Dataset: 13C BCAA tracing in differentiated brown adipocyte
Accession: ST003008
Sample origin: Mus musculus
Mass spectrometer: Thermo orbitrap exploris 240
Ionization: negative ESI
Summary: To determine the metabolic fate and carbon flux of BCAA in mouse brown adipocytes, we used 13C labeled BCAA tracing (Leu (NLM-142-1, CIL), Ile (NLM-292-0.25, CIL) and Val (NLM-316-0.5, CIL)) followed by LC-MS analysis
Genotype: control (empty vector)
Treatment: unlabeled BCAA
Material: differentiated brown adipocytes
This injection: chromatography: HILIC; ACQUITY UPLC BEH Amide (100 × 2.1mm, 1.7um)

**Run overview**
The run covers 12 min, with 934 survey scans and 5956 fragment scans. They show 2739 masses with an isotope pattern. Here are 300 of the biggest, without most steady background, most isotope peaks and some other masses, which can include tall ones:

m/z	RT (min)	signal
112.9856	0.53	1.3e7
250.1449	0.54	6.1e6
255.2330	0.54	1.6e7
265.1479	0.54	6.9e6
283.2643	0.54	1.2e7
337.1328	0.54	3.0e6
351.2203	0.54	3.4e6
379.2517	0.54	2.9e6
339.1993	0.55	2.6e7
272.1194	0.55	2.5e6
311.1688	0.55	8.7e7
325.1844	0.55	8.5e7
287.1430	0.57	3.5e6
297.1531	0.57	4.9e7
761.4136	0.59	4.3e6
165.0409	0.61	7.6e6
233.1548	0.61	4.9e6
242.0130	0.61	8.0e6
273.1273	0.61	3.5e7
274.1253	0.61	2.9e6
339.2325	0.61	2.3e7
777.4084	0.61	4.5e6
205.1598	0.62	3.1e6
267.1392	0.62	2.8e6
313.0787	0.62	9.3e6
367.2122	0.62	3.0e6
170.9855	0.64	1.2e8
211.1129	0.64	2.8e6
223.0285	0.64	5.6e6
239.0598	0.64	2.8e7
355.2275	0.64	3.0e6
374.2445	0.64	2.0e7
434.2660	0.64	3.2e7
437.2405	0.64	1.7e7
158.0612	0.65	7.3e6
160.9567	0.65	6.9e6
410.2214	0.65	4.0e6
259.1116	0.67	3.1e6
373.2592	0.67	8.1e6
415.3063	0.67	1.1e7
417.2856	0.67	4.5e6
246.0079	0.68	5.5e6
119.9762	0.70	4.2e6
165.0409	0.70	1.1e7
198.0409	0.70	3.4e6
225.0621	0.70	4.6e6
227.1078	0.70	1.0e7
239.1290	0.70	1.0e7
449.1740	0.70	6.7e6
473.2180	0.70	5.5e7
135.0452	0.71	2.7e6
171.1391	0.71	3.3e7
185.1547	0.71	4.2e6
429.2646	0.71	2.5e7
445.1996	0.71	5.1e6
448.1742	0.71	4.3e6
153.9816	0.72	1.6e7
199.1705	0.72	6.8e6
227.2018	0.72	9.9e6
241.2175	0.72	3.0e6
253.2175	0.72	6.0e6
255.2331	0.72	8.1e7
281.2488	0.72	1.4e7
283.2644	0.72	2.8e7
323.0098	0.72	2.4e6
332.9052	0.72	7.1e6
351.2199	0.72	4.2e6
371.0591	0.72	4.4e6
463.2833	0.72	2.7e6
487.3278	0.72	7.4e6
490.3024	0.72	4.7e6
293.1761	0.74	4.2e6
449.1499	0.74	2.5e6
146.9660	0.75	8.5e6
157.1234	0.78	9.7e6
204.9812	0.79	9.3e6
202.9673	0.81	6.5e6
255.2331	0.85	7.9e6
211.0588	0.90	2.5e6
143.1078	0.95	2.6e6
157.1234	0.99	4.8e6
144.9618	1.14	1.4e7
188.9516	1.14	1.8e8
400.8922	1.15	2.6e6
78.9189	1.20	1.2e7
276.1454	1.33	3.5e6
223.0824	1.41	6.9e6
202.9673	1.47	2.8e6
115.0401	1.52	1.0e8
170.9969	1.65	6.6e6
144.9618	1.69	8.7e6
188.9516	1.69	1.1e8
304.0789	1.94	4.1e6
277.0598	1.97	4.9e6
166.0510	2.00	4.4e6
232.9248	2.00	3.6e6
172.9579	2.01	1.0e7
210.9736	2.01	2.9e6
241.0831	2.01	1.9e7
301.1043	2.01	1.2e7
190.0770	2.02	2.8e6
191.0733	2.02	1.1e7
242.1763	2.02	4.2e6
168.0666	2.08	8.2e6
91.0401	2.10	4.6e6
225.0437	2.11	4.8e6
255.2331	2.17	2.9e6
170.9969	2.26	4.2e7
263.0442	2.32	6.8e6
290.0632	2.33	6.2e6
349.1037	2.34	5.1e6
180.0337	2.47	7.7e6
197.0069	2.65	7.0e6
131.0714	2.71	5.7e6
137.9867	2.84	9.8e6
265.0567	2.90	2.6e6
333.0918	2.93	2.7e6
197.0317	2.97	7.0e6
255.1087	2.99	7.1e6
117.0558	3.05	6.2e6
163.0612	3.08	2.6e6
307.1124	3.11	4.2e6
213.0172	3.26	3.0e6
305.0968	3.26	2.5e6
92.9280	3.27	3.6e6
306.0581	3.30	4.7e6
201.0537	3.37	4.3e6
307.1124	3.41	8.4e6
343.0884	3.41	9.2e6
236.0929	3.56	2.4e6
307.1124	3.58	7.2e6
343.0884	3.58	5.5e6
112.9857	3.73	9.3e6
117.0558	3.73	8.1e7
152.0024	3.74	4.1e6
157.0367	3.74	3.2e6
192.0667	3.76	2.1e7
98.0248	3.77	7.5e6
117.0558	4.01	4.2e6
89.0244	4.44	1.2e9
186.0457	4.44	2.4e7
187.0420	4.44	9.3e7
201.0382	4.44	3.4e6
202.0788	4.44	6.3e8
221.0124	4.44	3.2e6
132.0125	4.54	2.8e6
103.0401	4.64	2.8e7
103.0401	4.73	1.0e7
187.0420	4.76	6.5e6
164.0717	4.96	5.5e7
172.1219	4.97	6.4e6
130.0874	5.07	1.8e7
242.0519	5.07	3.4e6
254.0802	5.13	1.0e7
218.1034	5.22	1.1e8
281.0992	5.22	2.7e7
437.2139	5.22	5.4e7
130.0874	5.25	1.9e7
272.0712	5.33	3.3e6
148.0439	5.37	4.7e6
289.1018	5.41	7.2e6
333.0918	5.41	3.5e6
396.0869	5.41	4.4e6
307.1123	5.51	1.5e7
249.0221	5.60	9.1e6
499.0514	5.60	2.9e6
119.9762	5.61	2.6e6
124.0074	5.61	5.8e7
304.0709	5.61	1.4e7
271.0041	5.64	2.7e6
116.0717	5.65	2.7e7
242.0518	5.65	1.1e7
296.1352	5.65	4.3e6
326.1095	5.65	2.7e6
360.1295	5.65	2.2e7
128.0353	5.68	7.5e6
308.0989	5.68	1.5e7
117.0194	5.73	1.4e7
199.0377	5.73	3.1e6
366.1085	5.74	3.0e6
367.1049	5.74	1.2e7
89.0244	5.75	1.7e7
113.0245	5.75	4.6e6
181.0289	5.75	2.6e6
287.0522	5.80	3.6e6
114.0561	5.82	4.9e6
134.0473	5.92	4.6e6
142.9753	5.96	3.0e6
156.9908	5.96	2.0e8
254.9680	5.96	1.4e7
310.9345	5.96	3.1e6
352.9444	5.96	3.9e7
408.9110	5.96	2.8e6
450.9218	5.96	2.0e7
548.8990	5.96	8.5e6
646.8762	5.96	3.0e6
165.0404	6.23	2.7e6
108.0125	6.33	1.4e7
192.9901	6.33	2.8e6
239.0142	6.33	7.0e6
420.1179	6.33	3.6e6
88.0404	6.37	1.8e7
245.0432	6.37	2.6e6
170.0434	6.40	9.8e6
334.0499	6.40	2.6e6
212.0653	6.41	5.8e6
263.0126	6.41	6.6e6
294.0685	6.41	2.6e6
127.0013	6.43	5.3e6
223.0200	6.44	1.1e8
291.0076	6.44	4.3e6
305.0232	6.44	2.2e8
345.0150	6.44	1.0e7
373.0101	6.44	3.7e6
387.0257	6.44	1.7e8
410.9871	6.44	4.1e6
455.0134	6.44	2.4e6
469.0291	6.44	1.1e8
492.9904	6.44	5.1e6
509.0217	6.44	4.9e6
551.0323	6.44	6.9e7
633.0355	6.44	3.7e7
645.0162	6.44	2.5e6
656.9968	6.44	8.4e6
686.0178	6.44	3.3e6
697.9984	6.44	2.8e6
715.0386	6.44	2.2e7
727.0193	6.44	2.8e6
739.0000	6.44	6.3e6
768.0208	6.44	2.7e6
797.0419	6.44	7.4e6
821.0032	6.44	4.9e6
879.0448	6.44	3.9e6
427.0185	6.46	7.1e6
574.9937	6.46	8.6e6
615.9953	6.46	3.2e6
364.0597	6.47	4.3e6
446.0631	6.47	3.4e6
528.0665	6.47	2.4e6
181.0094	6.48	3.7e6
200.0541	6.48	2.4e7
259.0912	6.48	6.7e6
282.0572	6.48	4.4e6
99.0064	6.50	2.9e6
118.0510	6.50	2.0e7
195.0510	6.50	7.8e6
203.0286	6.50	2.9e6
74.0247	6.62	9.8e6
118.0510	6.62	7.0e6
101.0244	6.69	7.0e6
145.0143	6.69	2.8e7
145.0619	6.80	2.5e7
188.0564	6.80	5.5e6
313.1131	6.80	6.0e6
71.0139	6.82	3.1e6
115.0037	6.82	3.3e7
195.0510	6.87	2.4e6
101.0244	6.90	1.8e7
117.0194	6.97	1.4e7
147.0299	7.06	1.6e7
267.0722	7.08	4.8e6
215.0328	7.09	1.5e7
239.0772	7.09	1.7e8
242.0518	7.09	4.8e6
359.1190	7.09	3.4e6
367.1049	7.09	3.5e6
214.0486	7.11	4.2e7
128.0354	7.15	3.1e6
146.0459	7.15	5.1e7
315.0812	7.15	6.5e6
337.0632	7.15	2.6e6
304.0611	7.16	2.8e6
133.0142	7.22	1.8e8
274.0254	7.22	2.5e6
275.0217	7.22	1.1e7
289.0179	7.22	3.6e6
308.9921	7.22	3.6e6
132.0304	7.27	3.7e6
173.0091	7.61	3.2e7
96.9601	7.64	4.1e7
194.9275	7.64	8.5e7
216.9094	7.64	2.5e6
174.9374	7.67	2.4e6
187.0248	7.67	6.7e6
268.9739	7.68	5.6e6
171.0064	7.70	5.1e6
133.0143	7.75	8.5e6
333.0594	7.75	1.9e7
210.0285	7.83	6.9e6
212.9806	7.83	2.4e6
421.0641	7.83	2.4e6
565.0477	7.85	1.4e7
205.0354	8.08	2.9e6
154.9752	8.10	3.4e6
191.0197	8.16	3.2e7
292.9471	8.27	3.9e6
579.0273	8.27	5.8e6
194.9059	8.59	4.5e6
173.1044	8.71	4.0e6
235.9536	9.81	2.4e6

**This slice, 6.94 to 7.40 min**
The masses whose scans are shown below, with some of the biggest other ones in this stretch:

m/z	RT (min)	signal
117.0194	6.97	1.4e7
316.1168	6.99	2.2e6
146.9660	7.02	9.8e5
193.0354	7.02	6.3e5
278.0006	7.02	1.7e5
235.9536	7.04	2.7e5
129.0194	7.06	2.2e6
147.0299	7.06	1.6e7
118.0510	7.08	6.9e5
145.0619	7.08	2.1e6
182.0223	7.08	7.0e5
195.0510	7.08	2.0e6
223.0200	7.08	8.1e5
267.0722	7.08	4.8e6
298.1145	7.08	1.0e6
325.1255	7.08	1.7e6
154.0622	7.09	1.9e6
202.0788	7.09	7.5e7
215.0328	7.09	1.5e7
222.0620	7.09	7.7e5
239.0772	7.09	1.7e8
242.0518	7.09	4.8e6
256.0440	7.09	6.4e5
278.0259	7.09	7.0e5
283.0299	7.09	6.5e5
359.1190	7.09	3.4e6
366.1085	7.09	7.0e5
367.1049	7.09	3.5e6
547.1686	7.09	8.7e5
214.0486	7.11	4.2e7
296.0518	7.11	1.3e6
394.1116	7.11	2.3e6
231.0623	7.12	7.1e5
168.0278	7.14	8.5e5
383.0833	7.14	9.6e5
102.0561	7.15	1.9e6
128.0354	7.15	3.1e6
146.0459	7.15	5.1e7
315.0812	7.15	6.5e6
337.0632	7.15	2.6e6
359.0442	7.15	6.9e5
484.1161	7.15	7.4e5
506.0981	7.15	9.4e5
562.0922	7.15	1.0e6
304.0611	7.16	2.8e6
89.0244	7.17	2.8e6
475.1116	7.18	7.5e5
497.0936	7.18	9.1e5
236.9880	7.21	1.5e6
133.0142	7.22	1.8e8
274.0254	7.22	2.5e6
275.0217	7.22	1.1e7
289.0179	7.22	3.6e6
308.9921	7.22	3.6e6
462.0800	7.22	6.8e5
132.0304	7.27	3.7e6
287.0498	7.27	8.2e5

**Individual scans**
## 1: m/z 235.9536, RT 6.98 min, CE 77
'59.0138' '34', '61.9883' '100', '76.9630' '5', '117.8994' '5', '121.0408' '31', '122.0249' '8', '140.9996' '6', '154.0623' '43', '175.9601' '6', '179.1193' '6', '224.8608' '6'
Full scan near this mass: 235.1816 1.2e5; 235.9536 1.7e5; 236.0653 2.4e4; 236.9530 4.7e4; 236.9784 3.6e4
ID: Unknown.

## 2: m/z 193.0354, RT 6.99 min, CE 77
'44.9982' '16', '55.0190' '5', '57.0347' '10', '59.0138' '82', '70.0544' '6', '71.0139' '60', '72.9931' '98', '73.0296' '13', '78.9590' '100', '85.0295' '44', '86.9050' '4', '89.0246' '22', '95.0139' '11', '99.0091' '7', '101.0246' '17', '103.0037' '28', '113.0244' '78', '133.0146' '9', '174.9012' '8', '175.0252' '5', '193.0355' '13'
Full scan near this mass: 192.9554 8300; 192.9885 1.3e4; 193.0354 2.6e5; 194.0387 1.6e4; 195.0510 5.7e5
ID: Ion formula C6H9O7-; adduct and structure open. Estimated probability 1.00. Class: Organooxygen compounds.
Peaks:
- 44.9982: CHO2-
- 55.0190: C3H3O-
- 57.0347: C3H5O-
- 59.0138: C2H3O2-
- 71.0139: C3H3O2-
- 72.9931: C2HO3-
- 73.0296: C3H5O2-
- 85.0295: C4H5O2-
- 89.0246: C3H5O3-
- 95.0139: C5H3O2-
- 99.0091: C4H3O3- (loss of C2H6O4)
- 101.0246: C4H5O3- (loss of C2H4O4)
- 103.0037: C3H3O4- (loss of C3H6O3)
- 113.0244: C5H5O3- (loss of CH4O4)
- 133.0146: C4H5O5- (loss of C2H4O2)
- 175.0252: C6H7O6- (loss of H2O)
- 193.0355: C6H9O7- precursor

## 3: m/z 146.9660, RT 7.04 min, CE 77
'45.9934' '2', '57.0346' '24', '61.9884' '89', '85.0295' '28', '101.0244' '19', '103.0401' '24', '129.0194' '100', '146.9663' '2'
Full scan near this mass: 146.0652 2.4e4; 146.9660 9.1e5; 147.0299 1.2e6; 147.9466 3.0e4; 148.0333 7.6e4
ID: Unknown. The spectrum may be mixed.

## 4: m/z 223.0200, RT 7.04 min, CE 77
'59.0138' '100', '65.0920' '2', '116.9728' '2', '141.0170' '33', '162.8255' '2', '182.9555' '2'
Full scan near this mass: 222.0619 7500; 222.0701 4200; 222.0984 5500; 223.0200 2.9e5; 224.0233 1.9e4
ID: Reads as salt cluster ion (C6H9O6Na2-). Estimated probability 0.97.

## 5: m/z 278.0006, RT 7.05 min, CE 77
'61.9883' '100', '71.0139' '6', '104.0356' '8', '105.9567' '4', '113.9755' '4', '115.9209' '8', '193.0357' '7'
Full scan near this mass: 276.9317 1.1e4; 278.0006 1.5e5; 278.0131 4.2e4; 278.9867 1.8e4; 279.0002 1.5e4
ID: By mass alone: 71.0139 C3H3O2-. Ranked ion formulas (unconfirmed): C7H9N3O5PS- 0.32; C8H9ClN3O4S- 0.17.

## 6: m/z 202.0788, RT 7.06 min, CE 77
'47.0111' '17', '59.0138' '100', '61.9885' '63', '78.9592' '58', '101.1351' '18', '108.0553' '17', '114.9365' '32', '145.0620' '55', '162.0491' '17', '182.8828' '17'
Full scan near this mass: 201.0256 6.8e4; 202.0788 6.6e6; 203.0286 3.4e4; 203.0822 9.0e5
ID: Not annotated.

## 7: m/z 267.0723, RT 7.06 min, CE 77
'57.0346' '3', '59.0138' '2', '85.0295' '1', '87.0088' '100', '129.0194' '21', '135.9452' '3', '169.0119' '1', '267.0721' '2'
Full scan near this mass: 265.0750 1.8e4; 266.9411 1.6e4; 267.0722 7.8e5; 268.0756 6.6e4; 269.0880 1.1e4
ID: Tentatively deamino-beta-neuraminic acid, O=C(O)C1(O)CC(O)C(O)C(C(O)C(O)CO)O1 (C9H16O9, [M-H]-). Estimated probability 0.63.
Peaks:
- 87.0088: C3H3O3-
- 129.0194: C5H5O4-
- 267.0721: C9H15O9- precursor
Ranked candidates for C9H16O9 [M-H]-:
- 63% deamino-beta-neuraminic acid, O=C(O)C1(O)CC(O)C(O)C(C(O)C(O)CO)O1
- 18% siaX, O=C(O)C(=O)CC(O)C(O)C(O)C(O)C(O)CO
- 19% other

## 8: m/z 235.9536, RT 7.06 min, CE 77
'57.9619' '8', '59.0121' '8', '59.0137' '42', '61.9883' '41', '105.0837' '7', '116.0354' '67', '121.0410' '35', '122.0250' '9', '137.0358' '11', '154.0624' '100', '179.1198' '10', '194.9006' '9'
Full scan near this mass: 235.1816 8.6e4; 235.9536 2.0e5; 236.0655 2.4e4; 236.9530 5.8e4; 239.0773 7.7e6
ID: Unassigned.

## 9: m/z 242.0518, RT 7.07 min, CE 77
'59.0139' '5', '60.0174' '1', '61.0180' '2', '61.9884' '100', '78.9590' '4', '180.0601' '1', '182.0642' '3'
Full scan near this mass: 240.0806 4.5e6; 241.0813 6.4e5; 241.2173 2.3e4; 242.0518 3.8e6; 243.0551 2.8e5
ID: Tentative composition C6H12NO9-. Estimated probability 0.70.
Peaks:
- 59.0139: C2H3O2-

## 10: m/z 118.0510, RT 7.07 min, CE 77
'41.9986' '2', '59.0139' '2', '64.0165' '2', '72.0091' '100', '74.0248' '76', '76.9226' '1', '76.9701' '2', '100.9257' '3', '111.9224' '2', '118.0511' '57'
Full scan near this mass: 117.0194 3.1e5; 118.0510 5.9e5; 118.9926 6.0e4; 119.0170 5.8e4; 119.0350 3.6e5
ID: [M-H]- of C4H9NO3, probably threonine, CC(O)C(N)C(=O)O. Estimated probability 0.85.
Peaks:
- 72.0091: C2H2NO2- (loss of C2H6O)
- 74.0248: C2H4NO2- glycinate
- 118.0511: C4H8NO3- precursor
Ranked candidates for C4H9NO3 [M-H]-:
- 85% threonine, CC(O)C(N)C(=O)O
- 6% 2,3-dihydroxybutanamide, CC(O)C(O)C(N)=O
- 9% other

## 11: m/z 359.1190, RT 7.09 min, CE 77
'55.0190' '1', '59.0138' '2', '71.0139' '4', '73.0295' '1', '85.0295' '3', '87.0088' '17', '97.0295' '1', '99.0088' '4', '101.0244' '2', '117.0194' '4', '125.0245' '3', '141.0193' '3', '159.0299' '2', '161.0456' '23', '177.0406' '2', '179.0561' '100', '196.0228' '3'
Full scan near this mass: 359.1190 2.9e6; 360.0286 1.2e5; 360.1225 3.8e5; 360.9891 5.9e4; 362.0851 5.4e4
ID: Ion formula C12H23O12-; adduct and structure open. Estimated probability 0.99. Class: Organooxygen compounds.
Peaks:
- 71.0139: C3H3O2-
- 87.0088: C3H3O3-
- 117.0194: C4H5O4-
- 161.0456: C6H9O5-
- 179.0561: C6H11O6-

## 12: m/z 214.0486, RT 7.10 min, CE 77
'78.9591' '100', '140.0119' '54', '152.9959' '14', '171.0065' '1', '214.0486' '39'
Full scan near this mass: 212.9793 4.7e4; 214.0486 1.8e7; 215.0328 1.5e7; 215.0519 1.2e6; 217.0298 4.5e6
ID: Ion formula C5H13NO6P-; adduct and structure open. Estimated probability 1.00. Class: Glycerophospholipids.
Peaks:
- 78.9591: O3P-
- 140.0119: C2H7NO4P- (loss of C3H6O2)
- 152.9959: C3H6O5P- (loss of C2H7NO)
- 214.0486: C5H13NO6P- precursor

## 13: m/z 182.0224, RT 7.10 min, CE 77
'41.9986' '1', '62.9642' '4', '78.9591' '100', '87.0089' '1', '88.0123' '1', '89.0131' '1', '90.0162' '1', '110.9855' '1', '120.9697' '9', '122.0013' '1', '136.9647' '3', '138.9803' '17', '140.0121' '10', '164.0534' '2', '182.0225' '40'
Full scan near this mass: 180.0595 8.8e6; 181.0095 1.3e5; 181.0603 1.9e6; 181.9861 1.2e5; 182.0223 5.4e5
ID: C4H9NO5P-; most likely C4H10NO5P as [M-H]-. No structure assigned. Estimated probability 0.99.
Peaks:
- 78.9591: O3P-
- 120.9697: C2H2O4P- (loss of C2H7NO)
- 138.9803: C2H4O5P- (loss of C2H5N)
- 140.0121: C2H7NO4P- (loss of C2H2O)
- 182.0225: C4H9NO5P- precursor
Ranked candidates for C4H10NO5P [M-H]-:
- 43% 2-aminoethyl 2-oxoethyl hydrogen phosphate, NCCOP(=O)(O)OCC=O
- 9% CC(=O)OP(=O)(O)OCCN (in silico)
- 48% other

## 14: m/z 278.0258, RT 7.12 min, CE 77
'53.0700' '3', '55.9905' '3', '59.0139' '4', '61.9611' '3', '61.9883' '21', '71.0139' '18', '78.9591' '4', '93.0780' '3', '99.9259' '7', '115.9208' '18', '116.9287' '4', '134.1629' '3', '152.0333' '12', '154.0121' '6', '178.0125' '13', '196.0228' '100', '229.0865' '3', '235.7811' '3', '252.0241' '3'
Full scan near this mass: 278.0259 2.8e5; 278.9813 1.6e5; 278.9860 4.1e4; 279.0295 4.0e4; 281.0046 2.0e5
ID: By mass alone: 71.0139 C3H3O2-. Ranked ion formulas (unconfirmed): C7H8N3O9- 0.13.

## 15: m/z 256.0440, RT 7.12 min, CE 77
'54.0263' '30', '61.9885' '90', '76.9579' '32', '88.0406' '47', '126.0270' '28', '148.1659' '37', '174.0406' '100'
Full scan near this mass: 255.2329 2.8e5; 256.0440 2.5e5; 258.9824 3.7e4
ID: Ion formula C8H11NNaO7-; adduct and structure open. Estimated probability 0.96. Class: Carboxylic acids and derivatives. Another ion of the same compound would help confirm this.
Peaks:
- 88.0406: C3H6NO2-
- 174.0406: C6H8NO5- (loss of C2H3NaO2)

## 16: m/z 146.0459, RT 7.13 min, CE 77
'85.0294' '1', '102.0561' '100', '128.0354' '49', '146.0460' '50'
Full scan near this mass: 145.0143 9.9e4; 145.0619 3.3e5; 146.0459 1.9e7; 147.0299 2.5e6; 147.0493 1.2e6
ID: glutamic acid, NC(CCC(=O)O)C(=O)O; C5H9NO4, [M-H]-. No standard was run. Estimated probability 0.96. Class: Carboxylic acids and derivatives.
Peaks:
- 102.0561: C4H8NO2- (loss of CO2)
- 128.0354: C5H6NO3- (loss of H2O)
- 146.0460: C5H8NO4- precursor
Ranked candidates for C5H9NO4 [M-H]-:
- 96% glutamic acid, NC(CCC(=O)O)C(=O)O
- 4% other

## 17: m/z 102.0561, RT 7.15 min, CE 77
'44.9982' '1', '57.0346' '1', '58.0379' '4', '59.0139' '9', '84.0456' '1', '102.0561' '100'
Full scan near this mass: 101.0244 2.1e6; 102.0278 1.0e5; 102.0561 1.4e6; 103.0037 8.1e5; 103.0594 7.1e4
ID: Appears at about the same time as scan 16, which has this ion among its fragments, so it may be a piece formed before the scan. Going by this scan only: Ion formula C4H8NO2-; adduct and structure open. May be an in-source fragment. Estimated probability 0.99.
Peaks:
- 44.9982: CHO2- (loss of C3H7N)
- 57.0346: C3H5O- (loss of CH3NO)
- 59.0139: C2H3O2- (loss of C2H5N)
- 84.0456: C4H6NO- (loss of H2O)
- 102.0561: C4H8NO2- precursor

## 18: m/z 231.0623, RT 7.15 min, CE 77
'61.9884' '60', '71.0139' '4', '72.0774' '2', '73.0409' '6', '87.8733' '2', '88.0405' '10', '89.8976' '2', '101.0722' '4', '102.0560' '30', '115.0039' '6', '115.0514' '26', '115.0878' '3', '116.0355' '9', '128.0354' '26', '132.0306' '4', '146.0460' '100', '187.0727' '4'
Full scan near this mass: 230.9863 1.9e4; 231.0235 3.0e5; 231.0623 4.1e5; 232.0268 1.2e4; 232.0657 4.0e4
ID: Ion formula C8H11N2O6-; adduct and structure open. Estimated probability 1.00. Class: Carboxylic acids and derivatives.
Peaks:
- 71.0139: C3H3O2-
- 73.0409: C2H5N2O-
- 88.0405: C3H6NO2-
- 101.0722: C4H9N2O-
- 102.0560: C4H8NO2-
- 115.0039: C4H3O4-
- 115.0514: C4H7N2O2-
- 116.0355: C4H6NO3-
- 128.0354: C5H6NO3-
- 132.0306: C4H6NO4- (loss of C4H5NO2)
- 146.0460: C5H8NO4- (loss of C3H3NO2)

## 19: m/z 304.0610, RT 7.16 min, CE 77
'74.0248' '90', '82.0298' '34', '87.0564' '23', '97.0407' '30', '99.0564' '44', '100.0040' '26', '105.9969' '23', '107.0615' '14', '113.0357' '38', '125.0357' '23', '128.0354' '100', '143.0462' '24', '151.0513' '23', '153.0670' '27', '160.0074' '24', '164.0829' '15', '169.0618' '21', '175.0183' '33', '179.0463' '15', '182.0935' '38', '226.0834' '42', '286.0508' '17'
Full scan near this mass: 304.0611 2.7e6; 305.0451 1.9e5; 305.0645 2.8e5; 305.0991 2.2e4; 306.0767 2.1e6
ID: C10H14N3O6S-; most likely C10H15N3O6S as [M-H]-. No structure assigned. Estimated probability 0.98. Class: Carboxylic acids and derivatives.
Peaks:
- 74.0248: C2H4NO2-
- 82.0298: C4H4NO-
- 87.0564: C3H7N2O-
- 97.0407: C4H5N2O-
- 99.0564: C4H7N2O-
- 100.0040: C3H2NO3-
- 105.9969: C2H4NO2S-
- 107.0615: C6H7N2-
- 113.0357: C4H5N2O2-
- 125.0357: C5H5N2O2-
- 128.0354: C5H6NO3-
- 143.0462: C5H7N2O3-
- 151.0513: C7H7N2O2-
- 153.0670: C7H9N2O2-
- 160.0074: C5H6NO3S-
- 164.0829: C8H10N3O-
- 169.0618: C7H9N2O3-
- 175.0183: C5H7N2O3S-
- 179.0463: C8H7N2O3-
- 182.0935: C8H12N3O2-
- 226.0834: C9H12N3O4- (loss of CH2O2S)
- 286.0508: C10H12N3O5S- (loss of H2O)

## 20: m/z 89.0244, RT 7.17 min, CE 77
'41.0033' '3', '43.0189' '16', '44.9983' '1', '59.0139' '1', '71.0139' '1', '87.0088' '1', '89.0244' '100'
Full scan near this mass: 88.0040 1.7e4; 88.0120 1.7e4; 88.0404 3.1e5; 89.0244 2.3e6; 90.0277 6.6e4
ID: Ion formula C3H5O3-; adduct and structure open. Estimated probability 1.00.
Peaks:
- 41.0033: C2HO- (loss of CH4O2)
- 43.0189: C2H3O- (loss of CH2O2)
- 59.0139: C2H3O2- (loss of CH2O)
- 71.0139: C3H3O2- (loss of H2O)
- 89.0244: C3H5O3- precursor

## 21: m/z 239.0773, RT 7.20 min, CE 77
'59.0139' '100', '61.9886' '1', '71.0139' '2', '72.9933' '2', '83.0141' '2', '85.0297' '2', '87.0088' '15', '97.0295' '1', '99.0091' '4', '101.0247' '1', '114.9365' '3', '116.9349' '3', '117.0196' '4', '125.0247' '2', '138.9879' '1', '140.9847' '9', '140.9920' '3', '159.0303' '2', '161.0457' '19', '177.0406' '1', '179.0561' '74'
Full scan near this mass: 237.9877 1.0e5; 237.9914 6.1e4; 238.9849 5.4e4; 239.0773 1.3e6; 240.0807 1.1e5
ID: Ion formula C8H15O8-; adduct and structure open. Estimated probability 1.00. Class: Organooxygen compounds.
Peaks:
- 59.0139: C2H3O2-
- 87.0088: C3H3O3-
- 161.0457: C6H9O5- (loss of C2H6O3)
- 179.0561: C6H11O6- (loss of C2H4O2)

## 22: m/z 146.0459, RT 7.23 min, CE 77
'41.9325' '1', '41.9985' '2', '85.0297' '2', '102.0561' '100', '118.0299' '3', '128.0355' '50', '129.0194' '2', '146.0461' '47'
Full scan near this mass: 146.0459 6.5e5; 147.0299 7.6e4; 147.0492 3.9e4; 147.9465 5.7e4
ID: Ion formula C5H8NO4-; adduct and structure open. Estimated probability 1.00.
Peaks:
- 102.0561: C4H8NO2- (loss of CO2)
- 128.0355: C5H6NO3- (loss of H2O)
- 146.0461: C5H8NO4- precursor

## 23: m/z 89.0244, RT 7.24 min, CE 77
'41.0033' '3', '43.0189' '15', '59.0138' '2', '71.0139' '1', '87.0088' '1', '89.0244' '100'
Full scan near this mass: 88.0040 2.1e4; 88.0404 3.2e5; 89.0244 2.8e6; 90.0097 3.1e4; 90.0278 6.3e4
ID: Ion formula C3H5O3-; adduct and structure open. Estimated probability 1.00.
Peaks:
- 41.0033: C2HO- (loss of CH4O2)
- 43.0189: C2H3O- (loss of CH2O2)
- 59.0138: C2H3O2- (loss of CH2O)
- 71.0139: C3H3O2- (loss of H2O)
- 89.0244: C3H5O3- precursor

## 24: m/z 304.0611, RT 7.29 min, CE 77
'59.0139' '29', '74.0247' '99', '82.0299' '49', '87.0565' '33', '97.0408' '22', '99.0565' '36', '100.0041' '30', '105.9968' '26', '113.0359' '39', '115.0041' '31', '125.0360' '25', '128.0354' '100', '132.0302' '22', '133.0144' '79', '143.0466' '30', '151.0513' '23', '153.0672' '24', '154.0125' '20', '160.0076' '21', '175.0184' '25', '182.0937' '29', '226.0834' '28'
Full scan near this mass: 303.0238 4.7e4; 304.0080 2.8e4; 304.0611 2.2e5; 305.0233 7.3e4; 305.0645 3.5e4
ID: C10H14N3O6S-; most likely C10H15N3O6S as [M-H]-. No structure assigned. Estimated probability 0.96. Class: Carboxylic acids and derivatives.
Peaks:
- 59.0139: C2H3O2-
- 74.0247: C2H4NO2-
- 82.0299: C4H4NO-
- 87.0565: C3H7N2O-
- 97.0408: C4H5N2O-
- 99.0565: C4H7N2O-
- 100.0041: C3H2NO3-
- 105.9968: C2H4NO2S-
- 113.0359: C4H5N2O2-
- 115.0041: C4H3O4-
- 125.0360: C5H5N2O2-
- 128.0354: C5H6NO3-
- 132.0302: C4H6NO4-
- 133.0144: C4H5O5-
- 143.0466: C5H7N2O3-
- 151.0513: C7H7N2O2-
- 153.0672: C7H9N2O2-
- 160.0076: C5H6NO3S-
- 175.0184: C5H7N2O3S-
- 182.0937: C8H12N3O2-
- 226.0834: C9H12N3O4- (loss of CH2O2S)

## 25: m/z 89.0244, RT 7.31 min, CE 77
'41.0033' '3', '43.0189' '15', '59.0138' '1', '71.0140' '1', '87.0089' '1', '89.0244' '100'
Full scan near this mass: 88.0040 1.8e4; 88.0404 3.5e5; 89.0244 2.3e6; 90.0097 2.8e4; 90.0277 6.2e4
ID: Ion formula C3H5O3-; adduct and structure open. Estimated probability 1.00.
Peaks:
- 41.0033: C2HO- (loss of CH4O2)
- 43.0189: C2H3O- (loss of CH2O2)
- 59.0138: C2H3O2- (loss of CH2O)
- 71.0140: C3H3O2- (loss of H2O)
- 89.0244: C3H5O3- precursor

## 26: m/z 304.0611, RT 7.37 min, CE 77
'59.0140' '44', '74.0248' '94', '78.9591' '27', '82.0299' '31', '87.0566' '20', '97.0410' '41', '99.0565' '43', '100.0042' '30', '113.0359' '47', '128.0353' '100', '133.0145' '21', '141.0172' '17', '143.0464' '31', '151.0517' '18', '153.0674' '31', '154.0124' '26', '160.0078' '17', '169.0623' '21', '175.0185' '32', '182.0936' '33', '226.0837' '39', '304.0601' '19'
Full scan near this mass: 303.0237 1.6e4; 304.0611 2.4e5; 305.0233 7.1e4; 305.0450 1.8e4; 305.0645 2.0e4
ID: C10H14N3O6S-; most likely C10H15N3O6S as [M-H]-. No structure assigned. Estimated probability 0.96. Class: Carboxylic acids and derivatives.
Peaks:
- 59.0140: C2H3O2-
- 74.0248: C2H4NO2-
- 82.0299: C4H4NO-
- 87.0566: C3H7N2O-
- 97.0410: C4H5N2O-
- 99.0565: C4H7N2O-
- 100.0042: C3H2NO3-
- 113.0359: C4H5N2O2-
- 128.0353: C5H6NO3-
- 133.0145: C4H5O5-
- 141.0172: C4H3N3O3-•
- 143.0464: C5H7N2O3-
- 151.0517: C7H7N2O2-
- 153.0674: C7H9N2O2-
- 160.0078: C5H6NO3S-
- 169.0623: C7H9N2O3-
- 175.0185: C5H7N2O3S-
- 182.0936: C8H12N3O2-
- 226.0837: C9H12N3O4- (loss of CH2O2S)
- 304.0601: C10H14N3O6S- precursor

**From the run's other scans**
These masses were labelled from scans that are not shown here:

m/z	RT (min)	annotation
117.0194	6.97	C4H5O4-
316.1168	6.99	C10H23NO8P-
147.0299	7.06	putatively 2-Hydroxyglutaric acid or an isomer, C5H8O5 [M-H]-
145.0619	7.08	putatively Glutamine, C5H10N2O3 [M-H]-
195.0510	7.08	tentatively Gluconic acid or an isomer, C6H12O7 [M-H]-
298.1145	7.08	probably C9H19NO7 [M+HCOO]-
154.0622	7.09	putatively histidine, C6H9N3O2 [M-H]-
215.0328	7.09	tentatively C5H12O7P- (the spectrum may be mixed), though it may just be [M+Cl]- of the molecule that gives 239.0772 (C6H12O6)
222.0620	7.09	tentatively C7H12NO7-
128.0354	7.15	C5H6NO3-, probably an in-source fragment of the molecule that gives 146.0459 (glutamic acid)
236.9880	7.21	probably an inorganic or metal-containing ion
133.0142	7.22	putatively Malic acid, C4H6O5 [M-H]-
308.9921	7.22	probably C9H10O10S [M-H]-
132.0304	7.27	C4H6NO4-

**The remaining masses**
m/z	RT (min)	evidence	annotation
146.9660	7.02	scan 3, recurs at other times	unassigned (perhaps background, or a peak's tail)
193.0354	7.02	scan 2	C6H9O7-
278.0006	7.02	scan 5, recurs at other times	unassigned (perhaps background, or a peak's tail)
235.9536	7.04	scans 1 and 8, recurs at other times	unassigned (perhaps background, or a peak's tail)
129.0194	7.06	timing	probably [M-H-H2O]- of the molecule that gives 147.0299 (putatively 2-Hydroxyglutaric acid or an isomer)
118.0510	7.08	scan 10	likely threonine, C4H9NO3 [M-H]-
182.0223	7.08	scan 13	probably C4H10NO5P [M-H]-
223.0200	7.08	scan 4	probably a salt cluster ion
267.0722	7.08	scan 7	tentatively deamino-beta-neuraminic acid, C9H16O9 [M-H]-
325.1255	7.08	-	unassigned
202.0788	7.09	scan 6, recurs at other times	unassigned (perhaps background, or a peak's tail)
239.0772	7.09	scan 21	C8H15O8-, which with 242.0518 and 359.1190 fits [M+CH3COO]- of C6H12O6
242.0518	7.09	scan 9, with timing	probably [M+NO3]- of the molecule that gives 239.0772 (C6H12O6)
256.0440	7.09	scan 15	probably C8H11NNaO7-
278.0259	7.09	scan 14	unassigned
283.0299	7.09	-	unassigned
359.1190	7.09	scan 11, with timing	probably [2M-H]- of the molecule that gives 239.0772 (C6H12O6)
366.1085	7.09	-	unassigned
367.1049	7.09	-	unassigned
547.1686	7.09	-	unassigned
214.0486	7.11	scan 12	C5H13NO6P-
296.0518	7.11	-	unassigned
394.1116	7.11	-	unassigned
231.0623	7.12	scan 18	C8H11N2O6-
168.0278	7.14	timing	probably [M+Na-2H]- of the molecule that gives 146.0459 (glutamic acid)
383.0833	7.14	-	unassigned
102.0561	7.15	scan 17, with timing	C4H8NO2-, probably an in-source fragment of the molecule that gives 146.0459 (glutamic acid)
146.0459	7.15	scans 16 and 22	glutamic acid, C5H9NO4 [M-H]-
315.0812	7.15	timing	probably [2M+Na-2H]- of the molecule that gives 146.0459 (glutamic acid)
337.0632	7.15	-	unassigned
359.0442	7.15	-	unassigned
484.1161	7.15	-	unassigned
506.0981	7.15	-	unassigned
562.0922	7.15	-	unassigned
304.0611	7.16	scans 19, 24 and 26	probably C10H15N3O6S [M-H]-
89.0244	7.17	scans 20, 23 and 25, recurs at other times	C3H5O3- (perhaps background, or a peak's tail)
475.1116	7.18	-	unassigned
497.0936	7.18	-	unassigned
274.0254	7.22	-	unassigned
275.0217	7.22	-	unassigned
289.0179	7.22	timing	probably [2M+Na-2H]- of the molecule that gives 133.0142 (putatively Malic acid)
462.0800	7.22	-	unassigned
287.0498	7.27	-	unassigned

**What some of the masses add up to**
- At 7.06 min, 2 masses probably come from one molecule, putatively 2-Hydroxyglutaric acid or an isomer (C5H8O5): 147.0299 [M-H]- and 129.0194 [M-H-H2O]-.
- At 7.09 min, 3 masses probably come from one molecule, C6H12O6: 239.0772 [M+CH3COO]-, 242.0518 [M+NO3]- and 359.1190 [2M-H]-.
- At 7.15 min, 5 masses probably come from one molecule, glutamic acid (C5H9NO4): 146.0459 [M-H]-, 168.0278 [M+Na-2H]-, 315.0812 [2M+Na-2H]-, 102.0561 fragment and 128.0354 fragment.
- At 7.22 min, 2 masses probably come from one molecule, putatively Malic acid (C4H6O5): 133.0142 [M-H]- and 289.0179 [2M+Na-2H]-.